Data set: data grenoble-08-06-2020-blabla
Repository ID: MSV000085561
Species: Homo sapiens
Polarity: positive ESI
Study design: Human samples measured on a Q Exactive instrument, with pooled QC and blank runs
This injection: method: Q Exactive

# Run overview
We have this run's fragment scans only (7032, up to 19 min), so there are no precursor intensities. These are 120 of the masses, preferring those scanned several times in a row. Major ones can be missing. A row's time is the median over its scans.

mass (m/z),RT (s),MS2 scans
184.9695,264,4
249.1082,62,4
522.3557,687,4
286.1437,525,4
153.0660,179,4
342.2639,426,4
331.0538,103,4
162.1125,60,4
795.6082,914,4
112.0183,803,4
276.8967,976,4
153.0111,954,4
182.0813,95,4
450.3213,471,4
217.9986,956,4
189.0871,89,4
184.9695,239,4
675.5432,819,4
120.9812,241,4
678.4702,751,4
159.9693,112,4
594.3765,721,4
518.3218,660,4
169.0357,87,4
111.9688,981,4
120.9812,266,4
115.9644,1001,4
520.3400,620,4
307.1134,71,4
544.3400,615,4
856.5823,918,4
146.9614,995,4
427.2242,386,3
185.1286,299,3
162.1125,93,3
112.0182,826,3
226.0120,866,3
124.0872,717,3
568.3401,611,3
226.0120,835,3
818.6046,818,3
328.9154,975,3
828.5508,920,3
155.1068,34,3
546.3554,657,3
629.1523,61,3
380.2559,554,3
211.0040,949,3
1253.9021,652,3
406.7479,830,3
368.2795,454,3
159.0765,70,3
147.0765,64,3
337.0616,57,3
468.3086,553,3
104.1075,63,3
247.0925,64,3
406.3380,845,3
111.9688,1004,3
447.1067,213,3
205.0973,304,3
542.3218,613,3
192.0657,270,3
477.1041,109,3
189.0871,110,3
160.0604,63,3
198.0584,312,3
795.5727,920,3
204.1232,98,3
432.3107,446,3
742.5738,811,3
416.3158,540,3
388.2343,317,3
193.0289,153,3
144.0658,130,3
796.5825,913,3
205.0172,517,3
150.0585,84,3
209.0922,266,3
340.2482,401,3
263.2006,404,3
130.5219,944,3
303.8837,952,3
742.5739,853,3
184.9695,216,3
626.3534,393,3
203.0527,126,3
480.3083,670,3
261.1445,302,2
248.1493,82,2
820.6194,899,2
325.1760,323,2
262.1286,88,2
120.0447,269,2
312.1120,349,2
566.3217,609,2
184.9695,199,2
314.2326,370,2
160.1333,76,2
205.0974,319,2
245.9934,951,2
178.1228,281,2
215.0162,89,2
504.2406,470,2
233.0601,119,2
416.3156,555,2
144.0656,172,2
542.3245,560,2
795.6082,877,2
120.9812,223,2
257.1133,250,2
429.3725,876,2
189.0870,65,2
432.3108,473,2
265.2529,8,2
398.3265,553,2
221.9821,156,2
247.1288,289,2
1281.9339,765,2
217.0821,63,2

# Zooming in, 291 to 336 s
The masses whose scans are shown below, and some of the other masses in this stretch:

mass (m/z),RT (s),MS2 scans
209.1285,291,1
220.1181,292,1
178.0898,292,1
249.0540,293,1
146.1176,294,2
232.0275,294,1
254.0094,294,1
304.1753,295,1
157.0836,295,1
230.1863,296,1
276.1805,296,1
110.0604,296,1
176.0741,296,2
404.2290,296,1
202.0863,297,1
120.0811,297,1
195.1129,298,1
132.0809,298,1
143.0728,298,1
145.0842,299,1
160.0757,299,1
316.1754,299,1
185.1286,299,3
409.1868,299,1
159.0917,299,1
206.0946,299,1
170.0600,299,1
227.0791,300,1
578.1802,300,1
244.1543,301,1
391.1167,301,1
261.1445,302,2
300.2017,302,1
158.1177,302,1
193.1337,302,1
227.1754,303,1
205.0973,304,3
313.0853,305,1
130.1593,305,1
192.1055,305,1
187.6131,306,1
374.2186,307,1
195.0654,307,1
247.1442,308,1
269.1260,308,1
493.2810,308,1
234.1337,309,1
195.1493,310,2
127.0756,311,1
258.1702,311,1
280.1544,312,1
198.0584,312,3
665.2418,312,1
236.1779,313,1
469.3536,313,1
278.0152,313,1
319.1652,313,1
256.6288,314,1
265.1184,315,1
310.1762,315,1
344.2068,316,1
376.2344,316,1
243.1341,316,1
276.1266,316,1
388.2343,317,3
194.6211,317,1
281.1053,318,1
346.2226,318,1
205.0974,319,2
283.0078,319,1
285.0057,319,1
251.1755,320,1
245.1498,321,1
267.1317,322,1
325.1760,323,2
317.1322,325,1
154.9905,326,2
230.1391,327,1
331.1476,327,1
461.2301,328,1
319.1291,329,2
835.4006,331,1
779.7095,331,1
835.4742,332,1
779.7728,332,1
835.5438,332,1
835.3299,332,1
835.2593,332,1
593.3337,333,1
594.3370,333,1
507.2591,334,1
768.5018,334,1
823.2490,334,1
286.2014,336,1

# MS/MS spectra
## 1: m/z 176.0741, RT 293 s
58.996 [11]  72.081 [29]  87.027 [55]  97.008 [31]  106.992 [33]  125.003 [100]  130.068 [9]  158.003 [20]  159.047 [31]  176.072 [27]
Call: Ion formula C7H14NO2S+; adduct and structure open. A better scan would help confirm this. Much of the strong signal is not assigned to this ion.

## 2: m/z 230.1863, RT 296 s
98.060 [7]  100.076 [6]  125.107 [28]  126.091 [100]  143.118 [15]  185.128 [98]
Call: Ion formula C11H24N3O2+; adduct and structure open. (p = 0.98). Class: Carboxylic acids and derivatives.
Peak formulas, by exact mass:
- m/z 185.128 C9H17N2O2+ loss of C2H7N
- m/z 143.118 C7H15N2O+ loss of C4H9NO
- m/z 126.091 C7H12NO+ loss of C4H12N2O
- m/z 125.107 C7H13N2+ loss of C4H11NO2
- m/z 100.076 C5H10NO+ loss of C6H14N2O
- m/z 98.060 C5H8NO+ loss of C6H16N2O

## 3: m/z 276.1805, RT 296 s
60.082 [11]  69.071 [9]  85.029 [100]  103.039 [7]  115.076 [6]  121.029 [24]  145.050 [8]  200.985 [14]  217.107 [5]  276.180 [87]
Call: CAR 6:0;O, C13H25NO5, [M+H]+; acylcarnitine by its class-specific fragments.
Peak formulas, by exact mass:
- m/z 276.180 precursor
- m/z 217.107 C10H17O5+ loss of C3H9N
- m/z 145.050 C6H9O4+ loss of C7H17NO
- m/z 121.029 C7H5O2+
- m/z 115.076 C6H11O2+ loss of C7H15NO3
- m/z 103.039 C4H7O3+ loss of C9H19NO2
- m/z 85.029 C4H5O2+ loss of C9H21NO3
- m/z 69.071 C5H9+
- m/z 60.082 C3H10N+

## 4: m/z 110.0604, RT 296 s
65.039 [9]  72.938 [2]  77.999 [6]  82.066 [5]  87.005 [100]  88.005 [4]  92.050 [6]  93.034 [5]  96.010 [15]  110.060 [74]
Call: Ion formula C6H8NO+; adduct and structure open. Possibly formed in the source. Much of the strong signal is not assigned to this ion.

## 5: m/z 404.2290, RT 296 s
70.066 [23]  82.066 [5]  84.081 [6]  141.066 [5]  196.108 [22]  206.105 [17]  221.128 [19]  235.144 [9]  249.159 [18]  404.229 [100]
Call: Tentatively COc1cc(O)ccc1N1CCN(CCCNc2cc(=O)n(C)c(=O)n2C)CC1 (C20H29N5O4, [M+H]+). (p = 0.51). Class: Diazinanes.
Candidates for C20H29N5O4 [M+H]+, with the chance of each:
- COc1cc(O)ccc1N1CCN(CCCNc2cc(=O)n(C)c(=O)n2C)CC1 51%
- COc1ccc(N2CCN(CCCNc3cc(=O)n(C)c(=O)n3C)CC2)c(O)c1 (in silico) 3%
- other 46%
Peak formulas, by exact mass:
- m/z 404.229 precursor
- m/z 249.159 C12H19N5O+•
- m/z 235.144 C11H17N5O+•
- m/z 221.128 C10H15N5O+•
- m/z 206.105 C9H12N5O+ loss of C11H18O3
- m/z 196.108 C9H14N3O2+
- m/z 141.066 C6H9N2O2+
- m/z 84.081 C5H10N+
- m/z 82.066 C5H8N+
- m/z 70.066 C4H8N+

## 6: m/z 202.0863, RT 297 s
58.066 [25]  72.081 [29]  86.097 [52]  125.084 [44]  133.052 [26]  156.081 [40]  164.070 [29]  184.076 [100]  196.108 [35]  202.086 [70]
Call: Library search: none. Ranked ion formulas (unconfirmed): C12H12NO2+, score 0.93. The first would be C12H11NO2 as [M+H]+. Assuming C12H12NO2+: assigned ions: 184.076 C12H10NO+, 164.070 C9H10NO2+, 156.081 C11H10N+. Precursor loses H2O to 184.076, CH2O2 to 156.081.

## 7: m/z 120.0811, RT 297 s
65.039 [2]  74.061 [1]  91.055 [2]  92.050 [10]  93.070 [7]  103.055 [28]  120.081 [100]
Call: Ion formula C8H10N+; adduct and structure open. (p = 1.00).
Peak formulas, by exact mass:
- m/z 120.081 precursor
- m/z 103.055 C8H7+ loss of NH3
- m/z 93.070 C7H9+ loss of HCN
- m/z 92.050 C6H6N+ loss of C2H4
- m/z 91.055 C7H7+ loss of CH3N
- m/z 65.039 C5H5+ loss of C3H5N

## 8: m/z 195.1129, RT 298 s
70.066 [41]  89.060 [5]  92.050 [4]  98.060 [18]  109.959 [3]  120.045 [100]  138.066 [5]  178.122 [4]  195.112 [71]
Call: Ion formula C10H15N2O2+; adduct and structure open. (p = 0.94).
Candidates for C10H14N2O2 [M+H]+, with the chance of each:
- O=C1C2CCCN2C(=O)C2CCCN12 18%
- 4-amino-N-(3-hydroxypropyl)benzamide, Nc1ccc(C(=O)NCCCO)cc1 7%
- 3-aminopropyl 4-aminobenzoate, NCCCOC(=O)c1ccc(N)cc1 4%
- other 71%
Peak formulas, by exact mass:
- m/z 195.112 precursor
- m/z 120.045 C7H6NO+ loss of C3H9NO
- m/z 98.060 C5H8NO+ loss of C5H7NO
- m/z 92.050 C6H6N+ loss of C4H9NO2
- m/z 70.066 C4H8N+ loss of C6H7NO2

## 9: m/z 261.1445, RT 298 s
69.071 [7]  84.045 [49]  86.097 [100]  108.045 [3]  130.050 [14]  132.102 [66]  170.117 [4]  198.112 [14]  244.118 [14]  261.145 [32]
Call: Level 2: gamma-Glutamylleucine | C11H20N2O5 | [M+H]+ | CC(C)CC(NC(=O)CCC(N)C(=O)O)C(=O)O Regioisomers cannot be ruled out by MS2.
Peak formulas, by exact mass:
- m/z 261.145 precursor
- m/z 198.112 C10H16NO3+ loss of CH5NO2
- m/z 132.102 C6H14NO2+ loss of C5H7NO3
- m/z 130.050 C5H8NO3+ loss of C6H13NO2
- m/z 86.097 C5H12N+ loss of C6H9NO5
- m/z 84.045 C4H6NO+ loss of C7H15NO4

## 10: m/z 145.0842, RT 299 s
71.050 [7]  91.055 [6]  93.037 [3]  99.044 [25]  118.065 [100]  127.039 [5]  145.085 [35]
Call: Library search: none. Formula: undetermined. Small ions: 99.044 C5H7O2+, 71.050 C4H7O+.

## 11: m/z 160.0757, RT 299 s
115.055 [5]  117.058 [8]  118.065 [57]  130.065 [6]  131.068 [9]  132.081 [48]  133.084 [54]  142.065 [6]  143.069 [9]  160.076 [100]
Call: Ion C10H10NO+, likely [M+H]+ of C10H9NO; structure open. (p = 0.94). Class: Indoles and derivatives.
Candidates for C10H9NO [M+H]+, with the chance of each:
- Indole-3-acetaldehyde, O=CCc1c[nH]c2ccccc12 28%
- other 72%
Peak formulas, by exact mass:
- m/z 160.076 precursor
- m/z 142.065 C10H8N+ loss of H2O
- m/z 132.081 C9H10N+ loss of CO
- m/z 130.065 C9H8N+ loss of CH2O
- m/z 118.065 C8H8N+ loss of C2H2O
- m/z 117.058 C8H7N+•
- m/z 115.055 C9H7+ loss of CH3NO

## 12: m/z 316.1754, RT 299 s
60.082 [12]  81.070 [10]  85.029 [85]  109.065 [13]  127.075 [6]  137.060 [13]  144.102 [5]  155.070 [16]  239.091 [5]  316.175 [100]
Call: [M+H]+ of CAR 8:2;O2, C15H25NO6 (rule-based lipid annotation).
Peak formulas, by exact mass:
- m/z 316.175 precursor
- m/z 155.070 C8H11O3+ loss of C7H15NO3
- m/z 144.102 C7H14NO2+ loss of C8H12O4
- m/z 137.060 C8H9O2+ loss of C7H17NO4
- m/z 127.075 C7H11O2+ loss of C8H15NO4
- m/z 109.065 C7H9O+
- m/z 85.029 C4H5O2+
- m/z 81.070 C6H9+
- m/z 60.082 C3H10N+

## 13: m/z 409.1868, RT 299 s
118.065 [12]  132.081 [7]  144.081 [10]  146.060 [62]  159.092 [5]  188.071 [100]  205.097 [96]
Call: Ion formula C22H25N4O4+; adduct and structure open. (p = 0.99). Class: Indoles and derivatives.
Peak formulas, by exact mass:
- m/z 205.097 C11H13N2O2+
- m/z 188.071 C11H10NO2+
- m/z 159.092 C10H11N2+
- m/z 146.060 C9H8NO+
- m/z 144.081 C10H10N+
- m/z 132.081 C9H10N+
- m/z 118.065 C8H8N+

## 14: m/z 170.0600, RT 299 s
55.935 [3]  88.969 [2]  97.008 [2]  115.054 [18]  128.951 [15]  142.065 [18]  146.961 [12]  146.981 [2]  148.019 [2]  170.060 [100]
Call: Ion formula C11H8NO+; adduct and structure open. Possibly formed in the source. (p = 1.00).
Peak formulas, by exact mass:
- m/z 170.060 precursor
- m/z 142.065 C10H8N+ loss of CO
- m/z 115.054 C9H7+ loss of C2HNO

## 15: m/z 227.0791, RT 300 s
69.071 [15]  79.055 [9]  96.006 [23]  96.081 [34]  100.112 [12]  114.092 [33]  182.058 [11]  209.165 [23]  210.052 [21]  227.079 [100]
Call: [M+Na]+ of C11H12N2O2, probably Tryptophan, NC(Cc1c[nH]c2ccccc12)C(=O)O. (p = 0.71). Class: Indoles and derivatives.
Candidates for C11H12N2O2 [M+Na]+, with the chance of each:
- Tryptophan, NC(Cc1c[nH]c2ccccc12)C(=O)O 71%
- other 29%
Peak formulas, by exact mass:
- m/z 227.079 precursor
- m/z 182.058 C10H9NNaO+ loss of CH3NO
- m/z 96.081 C6H10N+ loss of C5H2NNaO2
- m/z 96.006 C2H3NNaO2+ loss of C9H9N
- m/z 79.055 C6H7+ loss of C5H5N2NaO2
- m/z 69.071 C5H9+ loss of C6H3N2NaO2

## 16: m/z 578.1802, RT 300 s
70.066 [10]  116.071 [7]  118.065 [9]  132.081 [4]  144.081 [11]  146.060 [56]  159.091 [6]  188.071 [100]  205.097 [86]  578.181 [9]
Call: Ion C24H26F2N7O8+; neutral C24H25F2N7O8, RDBE 15; structure open.
Peak formulas, by exact mass:
- m/z 578.181 precursor
- m/z 205.097 C11H13N2O2+
- m/z 159.091 C10H11N2+
- m/z 144.081 C10H10N+
- m/z 132.081 C9H10N+
- m/z 118.065 C8H8N+
- m/z 116.071 C5H10NO2+
- m/z 70.066 C4H8N+

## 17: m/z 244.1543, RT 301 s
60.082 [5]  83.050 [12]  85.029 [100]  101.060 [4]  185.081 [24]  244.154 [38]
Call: Lipid CAR 5:1 (C12H22NO4, [M]+), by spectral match. (acylcarnitine).
Peak formulas, by exact mass:
- m/z 244.154 precursor
- m/z 185.081 C9H13O4+ loss of C3H9N
- m/z 101.060 C5H9O2+ loss of C7H13NO2
- m/z 85.029 C4H5O2+ loss of C8H17NO2
- m/z 83.050 C5H7O+ loss of C7H15NO3
- m/z 60.082 C3H10N+ loss of C9H12O4

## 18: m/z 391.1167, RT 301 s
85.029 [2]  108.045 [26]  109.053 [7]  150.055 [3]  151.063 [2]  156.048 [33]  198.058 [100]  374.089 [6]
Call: Tentatively CSc1cc(NC(C)=O)ccc1OC1OC(C(=O)O)C(O)C(O)C1O or a related isomer (C15H19NO8S, [M+NH4]+). (p = 0.68).
Peak formulas, by exact mass:
- m/z 198.058 C9H12NO2S+ loss of C6H11NO6
- m/z 156.048 C7H10NOS+
- m/z 108.045 C6H6NO+

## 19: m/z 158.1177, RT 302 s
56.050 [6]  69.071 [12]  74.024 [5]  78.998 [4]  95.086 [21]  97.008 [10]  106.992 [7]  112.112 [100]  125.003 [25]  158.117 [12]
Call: Ion formula C8H16NO2+; adduct and structure open. (p = 0.99).
Candidates for C8H15NO2 [M+H]+, with the chance of each:
- 2-aminooct-5-enoic acid, CCC=CCCC(N)C(=O)O 28%
- 5-propylpyrrolidine-2-carboxylic acid, CCCC1CCC(C(=O)O)N1 4%
- other 68%
Peak formulas, by exact mass:
- m/z 158.117 precursor
- m/z 112.112 C7H14N+ loss of CH2O2
- m/z 95.086 C7H11+ loss of CH5NO2
- m/z 74.024 C2H4NO2+ loss of C6H12
- m/z 69.071 C5H9+ loss of C3H7NO2
- m/z 56.050 C3H6N+ loss of C5H10O2

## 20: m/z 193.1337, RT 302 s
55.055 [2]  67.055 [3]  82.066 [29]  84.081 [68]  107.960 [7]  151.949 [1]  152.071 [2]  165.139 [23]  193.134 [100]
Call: Ion formula C11H17N2O+; adduct and structure open. (p = 0.99).
Candidates for C11H18N2O2 [M+H-H2O]+, with the chance of each:
- 2-methyl-N-(2-oxoazepan-3-yl)but-2-enamide, CC=C(C)C(=O)NC1CCCCNC1=O 17%
- other 83%
Peak formulas, by exact mass:
- m/z 193.134 precursor
- m/z 165.139 C10H17N2+ loss of CO
- m/z 84.081 C5H10N+ loss of C6H7NO
- m/z 82.066 C5H8N+ loss of C6H9NO
- m/z 67.055 C5H7+ loss of C6H10N2O

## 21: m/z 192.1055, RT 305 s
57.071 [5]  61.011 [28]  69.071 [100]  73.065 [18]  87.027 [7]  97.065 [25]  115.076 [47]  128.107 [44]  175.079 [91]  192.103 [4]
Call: Ion formula C8H18NO2S+; adduct and structure open. (p = 0.99).
Candidates for C8H17NO2S [M+H]+, with the chance of each:
- 6-(2-aminoethylsulfanyl)hexanoic acid, NCCSCCCCCC(=O)O 16%
- O=C(O)CCCCCNCCS (in silico) 5%
- other 79%
Peak formulas, by exact mass:
- m/z 175.079 C8H15O2S+ loss of NH3
- m/z 128.107 C7H14NO+ loss of CH4OS
- m/z 115.076 C6H11O2+ loss of C2H7NS
- m/z 97.065 C6H9O+
- m/z 87.027 C4H7S+ loss of C4H11NO2
- m/z 73.065 C4H9O+ loss of C4H9NOS
- m/z 69.071 C5H9+ loss of C3H9NO2S
- m/z 61.011 C2H5S+ loss of C6H13NO2
- m/z 57.071 C4H9+ loss of C4H9NO2S

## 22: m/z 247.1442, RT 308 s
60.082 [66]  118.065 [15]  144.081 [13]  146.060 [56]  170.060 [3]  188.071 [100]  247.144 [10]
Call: Ion formula C14H19N2O2+; adduct and structure open. (p = 1.00). Class: Carboxylic acids and derivatives.
Peak formulas, by exact mass:
- m/z 247.144 precursor
- m/z 188.071 C11H10NO2+ loss of C3H9N
- m/z 146.060 C9H8NO+ loss of C5H11NO
- m/z 144.081 C10H10N+ loss of C4H9NO2
- m/z 118.065 C8H8N+ loss of C6H11NO2
- m/z 60.082 C3H10N+ loss of C11H9NO2

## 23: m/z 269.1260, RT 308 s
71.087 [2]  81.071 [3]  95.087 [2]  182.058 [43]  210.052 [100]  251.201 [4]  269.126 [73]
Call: [M+Na]+ of C14H18N2O2, probably Hypaphorine, C[N+](C)(C)C(Cc1c[nH]c2ccccc12)C(=O)O. (p = 0.80).
Candidates, with the chance of each:
- Hypaphorine, C[N+](C)(C)C(Cc1c[nH]c2ccccc12)C(=O)O as [M+Na]+ 80%
- 3-(1H-indol-3-yl)-2-(propylamino)propanoic acid, CCCNC(Cc1c[nH]c2ccccc12)C(=O)O as [M+Na]+ 7%
- other 13%
Peak formulas, by exact mass:
- m/z 269.126 precursor
- m/z 210.052 C11H9NNaO2+ loss of C3H9N
- m/z 182.058 C10H9NNaO+ loss of C4H9NO

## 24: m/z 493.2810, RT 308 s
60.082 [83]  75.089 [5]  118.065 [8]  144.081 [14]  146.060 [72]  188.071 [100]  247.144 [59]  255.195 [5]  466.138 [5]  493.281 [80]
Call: Appears at about the same time as scan 23, and together they fit one molecule, C14H18N2O2, as [M+Na]+ there and [2M+H]+ here. That would make the ion C28H37N4O4+.
Peak formulas, by exact mass:
- m/z 493.281 precursor
- m/z 247.144 C14H19N2O2+
- m/z 188.071 C11H10NO2+
- m/z 146.060 C9H8NO+
- m/z 144.081 C10H10N+
- m/z 118.065 C8H8N+
- m/z 60.082 C3H10N+

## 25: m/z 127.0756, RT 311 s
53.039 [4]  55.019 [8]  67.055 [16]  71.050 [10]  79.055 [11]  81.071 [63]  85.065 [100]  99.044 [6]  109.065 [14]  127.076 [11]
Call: Ion formula C7H11O2+; adduct and structure open. (p = 1.00).
Peak formulas, by exact mass:
- m/z 127.076 precursor
- m/z 109.065 C7H9O+ loss of H2O
- m/z 99.044 C5H7O2+ loss of C2H4
- m/z 85.065 C5H9O+ loss of C2H2O
- m/z 81.071 C6H9+ loss of CH2O2
- m/z 79.055 C6H7+ loss of CH4O2
- m/z 71.050 C4H7O+ loss of C3H4O
- m/z 67.055 C5H7+ loss of C2H4O2
- m/z 55.019 C3H3O+ loss of C4H8O
- m/z 53.039 C4H5+ loss of C3H6O2

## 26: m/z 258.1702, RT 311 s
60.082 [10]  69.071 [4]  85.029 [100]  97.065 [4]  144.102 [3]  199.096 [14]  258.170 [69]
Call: acylcarnitine; CAR 6:1; C13H23NO4; [M+H]+.
Peak formulas, by exact mass:
- m/z 258.170 precursor
- m/z 97.065 C6H9O+ loss of C7H15NO3
- m/z 85.029 C4H5O2+ loss of C9H19NO2
- m/z 69.071 C5H9+ loss of C8H15NO4
- m/z 60.082 C3H10N+ loss of C10H14O4

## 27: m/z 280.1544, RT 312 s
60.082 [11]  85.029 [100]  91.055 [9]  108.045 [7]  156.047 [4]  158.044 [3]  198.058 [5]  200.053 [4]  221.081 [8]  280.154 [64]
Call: Putatively Phenylacetyl-carnitine (C15H22NO4, [M]+): O(C(=O)Cc1ccccc1)C(CC(=O)O)C[N+](C)(C)C.
Peak formulas, by exact mass:
- m/z 280.154 precursor
- m/z 221.081 C12H13O4+ loss of C3H9N
- m/z 91.055 C7H7+ benzyl/tropylium
- m/z 85.029 C4H5O2+ acylcarnitine marker
- m/z 60.082 C3H10N+ protonated trimethylamine

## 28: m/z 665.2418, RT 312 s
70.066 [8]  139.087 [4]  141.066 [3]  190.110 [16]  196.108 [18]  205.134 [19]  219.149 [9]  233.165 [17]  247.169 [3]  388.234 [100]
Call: Formula only (level 4): C35H30F2N8O4, [M+H]+.
Peak formulas, by exact mass:
- m/z 196.108 C9H14N3O2+
- m/z 70.066 C4H8N+

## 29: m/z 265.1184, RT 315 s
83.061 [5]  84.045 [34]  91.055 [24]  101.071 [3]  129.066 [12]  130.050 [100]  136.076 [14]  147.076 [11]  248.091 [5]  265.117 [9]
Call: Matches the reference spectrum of Phenylacetylglutamine. Formula C13H16N2O4, ion [M+H]+, structure N=C(O)CCC(N=C(O)Cc1ccccc1)C(=O)O. Belongs to Organic acids and derivatives / Carboxylic acids and derivatives.
Peak formulas, by exact mass:
- m/z 265.117 precursor
- m/z 147.076 C5H11N2O3+ loss of C8H6O
- m/z 136.076 C8H10NO+ loss of C5H7NO3
- m/z 130.050 C5H8NO3+ loss of C8H9NO
- m/z 129.066 C5H9N2O2+ loss of C8H8O2
- m/z 101.071 C4H9N2O+ loss of C9H8O3
- m/z 91.055 C7H7+ benzyl/tropylium
- m/z 84.045 C4H6NO+ loss of C9H11NO3
- m/z 83.061 C4H7N2+ loss of C9H10O4

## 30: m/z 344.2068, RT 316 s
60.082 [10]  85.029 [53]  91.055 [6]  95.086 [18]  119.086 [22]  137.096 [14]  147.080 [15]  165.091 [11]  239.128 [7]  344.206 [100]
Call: [M+H]+ of CAR 10:2;O2, C17H29NO6 (rule-based lipid annotation).
Peak formulas, by exact mass:
- m/z 344.206 precursor
- m/z 239.128 C13H19O4+ loss of C4H11NO2
- m/z 165.091 C10H13O2+ loss of C7H17NO4
- m/z 147.080 C10H11O+
- m/z 137.096 C9H13O+
- m/z 119.086 C9H11+
- m/z 95.086 C7H11+
- m/z 91.055 C7H7+
- m/z 85.029 C4H5O2+
- m/z 60.082 C3H10N+

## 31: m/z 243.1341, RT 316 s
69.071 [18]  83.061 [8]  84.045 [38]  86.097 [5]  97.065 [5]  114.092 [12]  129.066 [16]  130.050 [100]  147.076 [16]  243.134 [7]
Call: Ion C11H19N2O4+, likely [M+H]+ of C11H18N2O4; structure open. (p = 0.74). Class: Carboxylic acids and derivatives.
Peak formulas, by exact mass:
- m/z 243.134 precursor
- m/z 147.076 C5H11N2O3+ loss of C6H8O
- m/z 130.050 C5H8NO3+ loss of C6H11NO
- m/z 129.066 C5H9N2O2+ loss of C6H10O2
- m/z 114.092 C6H12NO+ loss of C5H7NO3
- m/z 97.065 C6H9O+ loss of C5H10N2O3
- m/z 86.097 C5H12N+ loss of C6H7NO4
- m/z 84.045 C4H6NO+ loss of C7H13NO3
- m/z 83.061 C4H7N2+ loss of C7H12O4
- m/z 69.071 C5H9+ loss of C6H10N2O4

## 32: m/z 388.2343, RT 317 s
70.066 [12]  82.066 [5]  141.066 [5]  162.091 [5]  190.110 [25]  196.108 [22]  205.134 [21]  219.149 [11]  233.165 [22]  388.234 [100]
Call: urapidil, C20H29N5O3, [M+H]+, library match (level 2). SMILES COc1ccccc1N1CCN(CCCNc2cc(=O)n(C)c(=O)n2C)CC1.
Peak formulas, by exact mass:
- m/z 388.234 precursor
- m/z 233.165 C12H19N5+•
- m/z 219.149 C11H17N5+•
- m/z 205.134 C12H17N2O+ loss of C8H13N3O2
- m/z 196.108 C9H14N3O2+ loss of C11H16N2O
- m/z 190.110 C9H12N5+ loss of C11H18O3
- m/z 162.091 C10H12NO+
- m/z 141.066 C6H9N2O2+
- m/z 82.066 C5H8N+
- m/z 70.066 C4H8N+

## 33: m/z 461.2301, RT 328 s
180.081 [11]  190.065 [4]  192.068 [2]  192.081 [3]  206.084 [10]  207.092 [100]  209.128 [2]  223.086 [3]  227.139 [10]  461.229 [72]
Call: Ion formula C25H29N6O3+; adduct and structure open. (p = 0.97). Class: Benzene and substituted derivatives.
Peak formulas, by exact mass:
- m/z 461.229 precursor
- m/z 207.092 C14H11N2+
- m/z 180.081 C13H10N+

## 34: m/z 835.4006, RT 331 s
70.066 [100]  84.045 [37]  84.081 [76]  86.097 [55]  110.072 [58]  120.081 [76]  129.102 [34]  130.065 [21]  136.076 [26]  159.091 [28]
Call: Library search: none. Formula: undetermined. Small ions: 136.076 C8H10NO+, 130.065 C9H8N+, 129.102 C6H13N2O+, 120.081 C8H10N+, 110.072 C5H8N3+, 86.097 C5H12N+, 84.081 C5H10N+, 84.045 C4H6NO+, 70.066 C4H8N+.

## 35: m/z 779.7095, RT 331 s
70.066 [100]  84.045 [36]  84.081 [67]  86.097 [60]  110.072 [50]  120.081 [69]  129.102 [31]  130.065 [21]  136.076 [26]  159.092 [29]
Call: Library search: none. Formula: undetermined. Small ions: 136.076 C8H10NO+, 130.065 C9H8N+, 129.102 C6H13N2O+, 120.081 C8H10N+, 110.072 C5H8N3+, 86.097 C5H12N+, 84.081 C5H10N+, 84.045 C4H6NO+, 70.066 C4H8N+.

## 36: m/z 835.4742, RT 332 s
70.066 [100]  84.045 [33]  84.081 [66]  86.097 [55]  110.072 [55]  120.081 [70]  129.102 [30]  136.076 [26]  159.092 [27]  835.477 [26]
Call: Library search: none. Formula: undetermined. Small ions: 136.076 C8H10NO+, 129.102 C6H13N2O+, 120.081 C8H10N+, 110.072 C5H8N3+, 86.097 C5H12N+, 84.081 C5H10N+, 84.045 C4H6NO+, 70.066 C4H8N+.

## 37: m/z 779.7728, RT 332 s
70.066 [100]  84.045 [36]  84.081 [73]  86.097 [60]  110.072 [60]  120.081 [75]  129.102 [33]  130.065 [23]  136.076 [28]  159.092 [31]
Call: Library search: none. Formula: undetermined. Small ions: 136.076 C8H10NO+, 130.065 C9H8N+, 129.102 C6H13N2O+, 120.081 C8H10N+, 110.072 C5H8N3+, 86.097 C5H12N+, 84.081 C5H10N+, 84.045 C4H6NO+, 70.066 C4H8N+.

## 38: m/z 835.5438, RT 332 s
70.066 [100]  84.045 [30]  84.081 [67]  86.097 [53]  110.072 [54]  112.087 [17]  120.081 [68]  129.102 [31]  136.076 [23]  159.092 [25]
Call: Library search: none. Formula: undetermined. Small ions: 136.076 C8H10NO+, 129.102 C6H13N2O+, 120.081 C8H10N+, 112.087 C5H10N3+, 110.072 C5H8N3+, 86.097 C5H12N+, 84.081 C5H10N+, 84.045 C4H6NO+, 70.066 C4H8N+.

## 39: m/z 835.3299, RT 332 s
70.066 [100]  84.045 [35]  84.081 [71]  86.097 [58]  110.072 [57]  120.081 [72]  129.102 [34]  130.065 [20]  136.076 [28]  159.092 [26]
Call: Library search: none. Formula: undetermined. Small ions: 136.076 C8H10NO+, 130.065 C9H8N+, 129.102 C6H13N2O+, 120.081 C8H10N+, 110.072 C5H8N3+, 86.097 C5H12N+, 84.081 C5H10N+, 84.045 C4H6NO+, 70.066 C4H8N+.

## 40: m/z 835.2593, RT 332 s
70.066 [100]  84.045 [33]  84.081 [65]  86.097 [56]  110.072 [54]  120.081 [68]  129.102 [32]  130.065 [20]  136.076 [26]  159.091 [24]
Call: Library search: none. Formula: undetermined. Small ions: 136.076 C8H10NO+, 130.065 C9H8N+, 129.102 C6H13N2O+, 120.081 C8H10N+, 110.072 C5H8N3+, 86.097 C5H12N+, 84.081 C5H10N+, 84.045 C4H6NO+, 70.066 C4H8N+.

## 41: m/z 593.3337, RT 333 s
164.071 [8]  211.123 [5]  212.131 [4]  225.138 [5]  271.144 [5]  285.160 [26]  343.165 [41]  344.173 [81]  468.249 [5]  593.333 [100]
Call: Ion C33H45N4O6+, likely [M+H]+ of C33H44N4O6; structure open.

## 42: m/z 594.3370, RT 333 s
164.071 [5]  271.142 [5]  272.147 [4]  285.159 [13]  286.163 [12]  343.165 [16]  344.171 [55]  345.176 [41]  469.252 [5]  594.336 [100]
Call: Tentative composition C33H45N4O6+. What was isolated is the M+1 isotope of that ion.

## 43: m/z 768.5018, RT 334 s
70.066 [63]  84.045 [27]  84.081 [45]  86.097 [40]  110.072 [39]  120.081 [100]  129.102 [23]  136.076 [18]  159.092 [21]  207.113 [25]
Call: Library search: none. Formula: undetermined. Small ions: 136.076 C8H10NO+, 129.102 C6H13N2O+, 120.081 C8H10N+, 110.072 C5H8N3+, 86.097 C5H12N+, 84.081 C5H10N+, 84.045 C4H6NO+, 70.066 C4H8N+.

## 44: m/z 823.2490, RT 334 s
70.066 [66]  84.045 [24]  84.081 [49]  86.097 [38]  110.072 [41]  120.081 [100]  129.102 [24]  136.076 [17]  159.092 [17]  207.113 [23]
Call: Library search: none. Formula: undetermined. Small ions: 159.092 C10H11N2+, 136.076 C8H10NO+, 129.102 C6H13N2O+, 120.081 C8H10N+, 110.072 C5H8N3+, 86.097 C5H12N+, 84.081 C5H10N+, 84.045 C4H6NO+, 70.066 C4H8N+.

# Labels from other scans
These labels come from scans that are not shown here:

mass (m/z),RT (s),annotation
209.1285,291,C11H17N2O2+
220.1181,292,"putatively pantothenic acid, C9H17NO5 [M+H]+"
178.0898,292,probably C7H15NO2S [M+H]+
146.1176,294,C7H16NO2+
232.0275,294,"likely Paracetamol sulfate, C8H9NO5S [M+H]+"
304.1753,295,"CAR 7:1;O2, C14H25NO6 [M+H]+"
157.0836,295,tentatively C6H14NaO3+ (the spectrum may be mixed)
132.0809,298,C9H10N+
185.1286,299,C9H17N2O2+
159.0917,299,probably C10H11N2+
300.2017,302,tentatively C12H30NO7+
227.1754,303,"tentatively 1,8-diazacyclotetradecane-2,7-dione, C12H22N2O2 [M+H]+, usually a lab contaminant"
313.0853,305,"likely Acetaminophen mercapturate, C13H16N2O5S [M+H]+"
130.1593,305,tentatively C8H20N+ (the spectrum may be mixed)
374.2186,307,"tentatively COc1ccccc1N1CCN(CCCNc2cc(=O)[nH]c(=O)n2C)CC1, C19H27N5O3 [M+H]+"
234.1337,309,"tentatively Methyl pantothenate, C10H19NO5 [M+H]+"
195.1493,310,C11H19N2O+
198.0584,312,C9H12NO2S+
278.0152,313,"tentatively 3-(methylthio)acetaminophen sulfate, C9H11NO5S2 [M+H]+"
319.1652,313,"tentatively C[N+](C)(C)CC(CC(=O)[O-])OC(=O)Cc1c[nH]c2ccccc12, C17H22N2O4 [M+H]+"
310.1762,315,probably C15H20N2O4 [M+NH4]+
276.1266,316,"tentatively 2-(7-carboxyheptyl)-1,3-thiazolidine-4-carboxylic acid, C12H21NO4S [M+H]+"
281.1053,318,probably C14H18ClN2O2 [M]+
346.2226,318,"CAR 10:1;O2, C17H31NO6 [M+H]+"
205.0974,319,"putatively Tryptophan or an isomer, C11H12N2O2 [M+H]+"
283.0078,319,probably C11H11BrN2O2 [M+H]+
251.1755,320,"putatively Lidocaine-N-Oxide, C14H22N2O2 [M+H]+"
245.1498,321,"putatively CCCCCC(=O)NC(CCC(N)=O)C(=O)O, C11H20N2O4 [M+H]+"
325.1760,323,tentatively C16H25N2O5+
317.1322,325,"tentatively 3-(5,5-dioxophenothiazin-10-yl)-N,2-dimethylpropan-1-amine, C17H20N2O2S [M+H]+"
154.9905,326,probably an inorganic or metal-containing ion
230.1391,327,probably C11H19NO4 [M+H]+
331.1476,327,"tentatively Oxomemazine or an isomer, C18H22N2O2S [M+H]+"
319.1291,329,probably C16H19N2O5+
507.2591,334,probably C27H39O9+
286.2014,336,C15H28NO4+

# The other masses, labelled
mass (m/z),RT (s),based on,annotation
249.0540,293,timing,probably [M+NH4]+ of the molecule that gives 232.0275 (likely Paracetamol sulfate)
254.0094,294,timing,probably [M+Na]+ of the molecule that gives 232.0275 (likely Paracetamol sulfate)
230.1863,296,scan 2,C11H24N3O2+
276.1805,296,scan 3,"CAR 6:0;O, C13H25NO5 [M+H]+"
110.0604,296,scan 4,probably C6H8NO+ (the spectrum may be mixed)
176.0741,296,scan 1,probably C7H14NO2S+ (the spectrum may be mixed)
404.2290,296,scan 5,"tentatively COc1cc(O)ccc1N1CCN(CCCNc2cc(=O)n(C)c(=O)n2C)CC1, C20H29N5O4 [M+H]+"
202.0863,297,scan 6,unknown
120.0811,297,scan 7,C8H10N+
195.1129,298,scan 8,C10H15N2O2+
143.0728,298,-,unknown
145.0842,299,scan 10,unknown
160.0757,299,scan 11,probably C10H9NO [M+H]+
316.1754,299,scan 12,"CAR 8:2;O2, C15H25NO6 [M+H]+"
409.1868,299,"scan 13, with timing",probably [2M+H]+ of the molecule that gives 227.0791 (likely Tryptophan)
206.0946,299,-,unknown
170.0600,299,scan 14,C11H8NO+
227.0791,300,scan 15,"likely Tryptophan, C11H12N2O2 [M+Na]+"
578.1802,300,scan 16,C24H26F2N7O8+
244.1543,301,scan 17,"putatively CAR 5:1, C12H22NO4 [M]+"
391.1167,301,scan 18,"tentatively CSc1cc(NC(C)=O)ccc1OC1OC(C(=O)O)C(O)C(O)C1O or an isomer, C15H19NO8S [M+NH4]+"
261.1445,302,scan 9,"putatively gamma-Glutamylleucine or an isomer, C11H20N2O5 [M+H]+"
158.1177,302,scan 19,C8H16NO2+
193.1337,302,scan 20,C11H17N2O+
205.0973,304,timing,probably [M+H]+ of the molecule that gives 227.0791 (likely Tryptophan)
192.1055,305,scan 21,C8H18NO2S+
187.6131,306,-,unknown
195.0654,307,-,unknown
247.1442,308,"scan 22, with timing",probably [M+H]+ of the molecule that gives 269.1260 (likely Hypaphorine)
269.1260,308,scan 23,"likely Hypaphorine, C14H18N2O2 [M+Na]+"
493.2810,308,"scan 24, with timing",probably [2M+H]+ of the molecule that gives 269.1260 (likely Hypaphorine)
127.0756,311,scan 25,C7H11O2+
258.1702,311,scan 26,"CAR 6:1, C13H23NO4 [M+H]+"
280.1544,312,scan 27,"putatively Phenylacetyl-carnitine, C15H22NO4 [M]+"
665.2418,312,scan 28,probably C35H30F2N8O4 [M+H]+
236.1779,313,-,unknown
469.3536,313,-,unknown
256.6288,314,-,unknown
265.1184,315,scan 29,"putatively Phenylacetylglutamine, C13H16N2O4 [M+H]+"
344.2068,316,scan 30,"CAR 10:2;O2, C17H29NO6 [M+H]+"
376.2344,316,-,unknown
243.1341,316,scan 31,probably C11H18N2O4 [M+H]+
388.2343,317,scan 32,"putatively urapidil, C20H29N5O3 [M+H]+"
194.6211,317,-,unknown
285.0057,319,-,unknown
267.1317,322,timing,probably [M+Na]+ of the molecule that gives 245.1498 (putatively CCCCCC(=O)NC(CCC(N)=O)C(=O)O)
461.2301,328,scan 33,C25H29N6O3+
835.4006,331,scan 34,unknown
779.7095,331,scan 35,unknown
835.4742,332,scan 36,unknown
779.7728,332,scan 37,unknown
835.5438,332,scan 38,unknown
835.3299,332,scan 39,unknown
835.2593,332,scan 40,unknown
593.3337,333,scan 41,probably C33H44N4O6 [M+H]+
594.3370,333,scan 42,perhaps an isotope peak of C33H45N4O6+
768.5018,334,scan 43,unknown
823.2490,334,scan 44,unknown

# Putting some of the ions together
- At 294 s, 3 masses probably come from one molecule, likely Paracetamol sulfate (C8H9NO5S): 232.0275 [M+H]+, 254.0094 [M+Na]+ and 249.0540 [M+NH4]+.
- At 300 s, 3 masses probably come from one molecule, likely Tryptophan (C11H12N2O2): 227.0791 [M+Na]+, 205.0973 [M+H]+ and 409.1868 [2M+H]+.
- At 308 s, 3 masses probably come from one molecule, likely Hypaphorine (C14H18N2O2): 269.1260 [M+Na]+, 247.1442 [M+H]+ and 493.2810 [2M+H]+.
- At 321 s, 2 masses probably come from one molecule, putatively CCCCCC(=O)NC(CCC(N)=O)C(=O)O (C11H20N2O4): 245.1498 [M+H]+ and 267.1317 [M+Na]+.